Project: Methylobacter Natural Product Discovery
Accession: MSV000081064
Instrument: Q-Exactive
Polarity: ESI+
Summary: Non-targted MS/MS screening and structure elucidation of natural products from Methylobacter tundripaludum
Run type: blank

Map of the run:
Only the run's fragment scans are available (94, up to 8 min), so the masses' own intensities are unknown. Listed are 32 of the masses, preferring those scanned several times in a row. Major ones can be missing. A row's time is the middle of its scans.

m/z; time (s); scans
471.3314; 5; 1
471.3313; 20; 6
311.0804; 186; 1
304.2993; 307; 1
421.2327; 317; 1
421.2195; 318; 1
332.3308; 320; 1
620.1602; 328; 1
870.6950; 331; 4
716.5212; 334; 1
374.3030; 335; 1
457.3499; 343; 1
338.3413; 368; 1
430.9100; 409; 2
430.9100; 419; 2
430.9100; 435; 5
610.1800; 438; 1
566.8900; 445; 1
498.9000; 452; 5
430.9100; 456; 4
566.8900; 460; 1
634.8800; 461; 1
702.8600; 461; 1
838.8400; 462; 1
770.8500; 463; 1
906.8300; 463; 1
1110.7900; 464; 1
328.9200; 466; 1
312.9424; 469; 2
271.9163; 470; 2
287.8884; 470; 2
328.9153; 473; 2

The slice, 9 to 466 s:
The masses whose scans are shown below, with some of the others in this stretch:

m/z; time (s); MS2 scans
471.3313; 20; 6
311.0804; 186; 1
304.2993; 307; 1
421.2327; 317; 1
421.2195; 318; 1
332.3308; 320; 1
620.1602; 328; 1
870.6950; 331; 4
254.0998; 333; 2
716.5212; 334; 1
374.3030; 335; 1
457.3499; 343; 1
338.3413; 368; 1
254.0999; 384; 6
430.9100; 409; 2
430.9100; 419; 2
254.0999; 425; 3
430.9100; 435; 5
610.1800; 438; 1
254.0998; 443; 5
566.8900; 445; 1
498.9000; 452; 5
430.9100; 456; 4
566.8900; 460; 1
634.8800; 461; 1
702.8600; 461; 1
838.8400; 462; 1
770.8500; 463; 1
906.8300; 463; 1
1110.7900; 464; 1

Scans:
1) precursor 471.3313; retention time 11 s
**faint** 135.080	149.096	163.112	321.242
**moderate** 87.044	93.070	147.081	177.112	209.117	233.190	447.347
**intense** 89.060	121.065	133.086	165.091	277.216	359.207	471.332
[M+H]+ of C26H46O7, probably CC(C)(C)CC(C)(C)c1ccc(OCCOCCOCCOCCOCCOCCO)cc1. Class: Benzene and substituted derivatives.
Possible structures for C26H46O7 [M+H]+ (probability): 71% CC(C)(C)CC(C)(C)c1ccc(OCCOCCOCCOCCOCCOCCO)cc1 | 29% not listed
Peak assignments: 471.332 = C26H47O7+ precursor | 359.207 = C18H31O7+ (piece *c1ccc(OCCOCCOCCOCCOCCOCCO)cc1) | 321.242 = C20H33O3+ (piece *CCOCCOCCOc1ccc(C(C)(C)CC(C)(C)C)cc1) | 277.216 = C18H29O2+ (piece *CCOCCOc1ccc(C(C)(C)CC(C)(C)C)cc1) | 233.190 = C16H25O+ (piece *CCOc1ccc(C(C)(C)CC(C)(C)C)cc1) | 209.117 = C12H17O3+ | 165.091 = C10H13O2+ | 163.112 = C11H15O+ | 149.096 = C10H13O+ | 147.081 = C10H11O+ | 135.080 = C9H11O+ | 121.065 = C8H9O+ | 93.070 = C7H9+ | 87.044 = C4H7O2+

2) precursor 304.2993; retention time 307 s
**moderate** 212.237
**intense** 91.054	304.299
Benzododecinium, CCCCCCCCCCCC[N+](C)(C)Cc1ccccc1 or a close isomer (C21H38N, [M]+). Class: Benzene and substituted derivatives.
Peak assignments: 304.299 = C21H38N+ precursor | 212.237 = C14H30N+ loss of C7H8 | 91.054 = C7H7+

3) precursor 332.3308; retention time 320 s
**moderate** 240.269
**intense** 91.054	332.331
Benzyl-dimethyl-tetradecylammonium, CCCCCCCCCCCCCC[N+](C)(C)Cc1ccccc1 or a close isomer (C23H42N, [M]+). Class: Benzene and substituted derivatives.
Peak assignments: 332.331 = C23H42N+ precursor | 240.269 = C16H34N+ loss of C7H8 | 91.054 = C7H7+

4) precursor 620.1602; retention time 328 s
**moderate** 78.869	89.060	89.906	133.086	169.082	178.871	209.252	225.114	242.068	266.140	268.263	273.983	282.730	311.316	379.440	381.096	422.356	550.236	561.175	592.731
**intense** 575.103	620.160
Losses from the precursor: C2H7N to 575.103. By mass alone: 133.086 C6H13O3+, 89.060 C4H9O2+. Often a marker: 133.086 (polyethylene glycol unit), 89.060 (polyethylene glycol unit); isomers are possible.

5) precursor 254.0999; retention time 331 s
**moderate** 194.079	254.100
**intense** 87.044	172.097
Tentatively 2-[acetyl(2-acetyloxyethyl)amino]ethyl acetate, CC(=O)OCCN(CCOC(C)=O)C(C)=O (C10H17NO5, [M+Na]+).
Possible structures for C10H17NO5 [M+Na]+ (probability): 65% 2-[acetyl(2-acetyloxyethyl)amino]ethyl acetate, CC(=O)OCCN(CCOC(C)=O)C(C)=O | 35% not listed
Peak assignments: 254.100 = C10H17NNaO5+ precursor | 194.079 = C8H13NNaO3+ loss of C2H4O2 | 172.097 = C8H14NO3+ loss of C2H3NaO2 | 87.044 = C4H7O2+ loss of C6H10NNaO3

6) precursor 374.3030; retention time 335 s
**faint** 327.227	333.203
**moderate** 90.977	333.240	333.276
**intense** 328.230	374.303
The ion is C22H41NNaO2+. Another ion of the same compound would help confirm this.

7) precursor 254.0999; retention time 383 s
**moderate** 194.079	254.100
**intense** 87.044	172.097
Tentatively 2-[acetyl(2-acetyloxyethyl)amino]ethyl acetate, CC(=O)OCCN(CCOC(C)=O)C(C)=O (C10H17NO5, [M+Na]+). Class: Carboxylic acids and derivatives.
Possible structures for C10H17NO5 [M+Na]+ (probability): 65% 2-[acetyl(2-acetyloxyethyl)amino]ethyl acetate, CC(=O)OCCN(CCOC(C)=O)C(C)=O | 35% not listed
Peak assignments: 254.100 = C10H17NNaO5+ precursor | 194.079 = C8H13NNaO3+ loss of C2H4O2 | 172.097 = C8H14NO3+ loss of C2H3NaO2 | 87.044 = C4H7O2+ loss of C6H10NNaO3

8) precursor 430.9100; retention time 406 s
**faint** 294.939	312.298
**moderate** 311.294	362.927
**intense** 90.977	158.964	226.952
Likely salt cluster ion.

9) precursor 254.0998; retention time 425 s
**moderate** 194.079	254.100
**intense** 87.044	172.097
Tentatively 2-[acetyl(2-acetyloxyethyl)amino]ethyl acetate, CC(=O)OCCN(CCOC(C)=O)C(C)=O (C10H17NO5, [M+Na]+). Class: Carboxylic acids and derivatives.
Possible structures for C10H17NO5 [M+Na]+ (probability): 65% 2-[acetyl(2-acetyloxyethyl)amino]ethyl acetate, CC(=O)OCCN(CCOC(C)=O)C(C)=O | 35% not listed
Peak assignments: 254.100 = C10H17NNaO5+ precursor | 194.079 = C8H13NNaO3+ loss of C2H4O2 | 172.097 = C8H14NO3+ loss of C2H3NaO2 | 87.044 = C4H7O2+ loss of C6H10NNaO3

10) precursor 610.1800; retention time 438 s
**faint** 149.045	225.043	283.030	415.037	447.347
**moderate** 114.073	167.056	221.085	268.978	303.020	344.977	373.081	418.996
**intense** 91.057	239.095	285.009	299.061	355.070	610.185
Likely siloxane background ion.

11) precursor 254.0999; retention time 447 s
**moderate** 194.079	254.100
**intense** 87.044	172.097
Tentatively 2-[acetyl(2-acetyloxyethyl)amino]ethyl acetate, CC(=O)OCCN(CCOC(C)=O)C(C)=O (C10H17NO5, [M+Na]+). Class: Carboxylic acids and derivatives.
Possible structures for C10H17NO5 [M+Na]+ (probability): 65% 2-[acetyl(2-acetyloxyethyl)amino]ethyl acetate, CC(=O)OCCN(CCOC(C)=O)C(C)=O | 35% not listed
Peak assignments: 254.100 = C10H17NNaO5+ precursor | 194.079 = C8H13NNaO3+ loss of C2H4O2 | 172.097 = C8H14NO3+ loss of C2H3NaO2 | 87.044 = C4H7O2+ loss of C6H10NNaO3

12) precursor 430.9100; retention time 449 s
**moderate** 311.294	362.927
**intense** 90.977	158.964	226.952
Likely salt cluster ion.

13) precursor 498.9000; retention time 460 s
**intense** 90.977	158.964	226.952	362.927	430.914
Likely salt cluster ion.

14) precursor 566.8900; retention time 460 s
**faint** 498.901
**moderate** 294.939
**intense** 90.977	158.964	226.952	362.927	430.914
Likely salt cluster ion.

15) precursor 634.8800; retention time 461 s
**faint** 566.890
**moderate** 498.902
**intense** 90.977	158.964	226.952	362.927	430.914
Likely salt cluster ion.

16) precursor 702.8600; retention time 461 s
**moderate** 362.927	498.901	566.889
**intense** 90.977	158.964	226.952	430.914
Likely salt cluster ion.

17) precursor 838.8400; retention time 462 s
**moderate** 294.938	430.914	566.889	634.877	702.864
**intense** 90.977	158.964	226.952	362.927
Likely salt cluster ion. This scan alone may not settle the call.

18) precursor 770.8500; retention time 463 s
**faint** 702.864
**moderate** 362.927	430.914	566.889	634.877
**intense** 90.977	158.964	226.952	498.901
Likely salt cluster ion. This scan alone may not settle the call.

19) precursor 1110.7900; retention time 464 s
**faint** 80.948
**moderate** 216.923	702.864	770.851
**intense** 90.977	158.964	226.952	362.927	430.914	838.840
Likely salt cluster ion.

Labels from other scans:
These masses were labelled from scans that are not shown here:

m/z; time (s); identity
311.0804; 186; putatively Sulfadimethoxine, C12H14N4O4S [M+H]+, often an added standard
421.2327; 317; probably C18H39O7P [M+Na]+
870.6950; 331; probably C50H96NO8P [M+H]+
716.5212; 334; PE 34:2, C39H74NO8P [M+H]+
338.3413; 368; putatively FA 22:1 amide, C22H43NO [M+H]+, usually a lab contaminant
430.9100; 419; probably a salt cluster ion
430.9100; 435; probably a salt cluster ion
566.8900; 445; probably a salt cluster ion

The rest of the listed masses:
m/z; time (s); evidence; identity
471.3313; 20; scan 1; likely CC(C)(C)CC(C)(C)c1ccc(OCCOCCOCCOCCOCCOCCO)cc1, C26H46O7 [M+H]+, usually a lab contaminant
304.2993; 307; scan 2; Benzododecinium or an isomer, C21H38N [M]+, usually a lab contaminant
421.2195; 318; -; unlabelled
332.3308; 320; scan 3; Benzyl-dimethyl-tetradecylammonium or an isomer, C23H42N [M]+, usually a lab contaminant
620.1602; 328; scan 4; unlabelled
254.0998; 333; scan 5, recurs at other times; tentatively 2-[acetyl(2-acetyloxyethyl)amino]ethyl acetate, C10H17NO5 [M+Na]+, usually a lab contaminant (perhaps background, or a peak's tail)
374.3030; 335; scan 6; probably C22H41NNaO2+
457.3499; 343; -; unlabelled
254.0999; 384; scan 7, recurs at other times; tentatively 2-[acetyl(2-acetyloxyethyl)amino]ethyl acetate, C10H17NO5 [M+Na]+, usually a lab contaminant (perhaps background, or a peak's tail)
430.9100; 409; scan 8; probably a salt cluster ion
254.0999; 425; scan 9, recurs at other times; tentatively 2-[acetyl(2-acetyloxyethyl)amino]ethyl acetate, C10H17NO5 [M+Na]+, usually a lab contaminant (perhaps background, or a peak's tail)
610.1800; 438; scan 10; probably a siloxane background ion
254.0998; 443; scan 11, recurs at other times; tentatively 2-[acetyl(2-acetyloxyethyl)amino]ethyl acetate, C10H17NO5 [M+Na]+, usually a lab contaminant (perhaps background, or a peak's tail)
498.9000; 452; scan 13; probably a salt cluster ion
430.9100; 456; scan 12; probably a salt cluster ion
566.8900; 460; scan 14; probably a salt cluster ion
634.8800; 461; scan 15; probably a salt cluster ion
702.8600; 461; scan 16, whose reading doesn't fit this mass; unlabelled
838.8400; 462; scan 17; probably a salt cluster ion
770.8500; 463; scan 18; probably a salt cluster ion
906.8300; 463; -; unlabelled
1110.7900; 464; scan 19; probably a salt cluster ion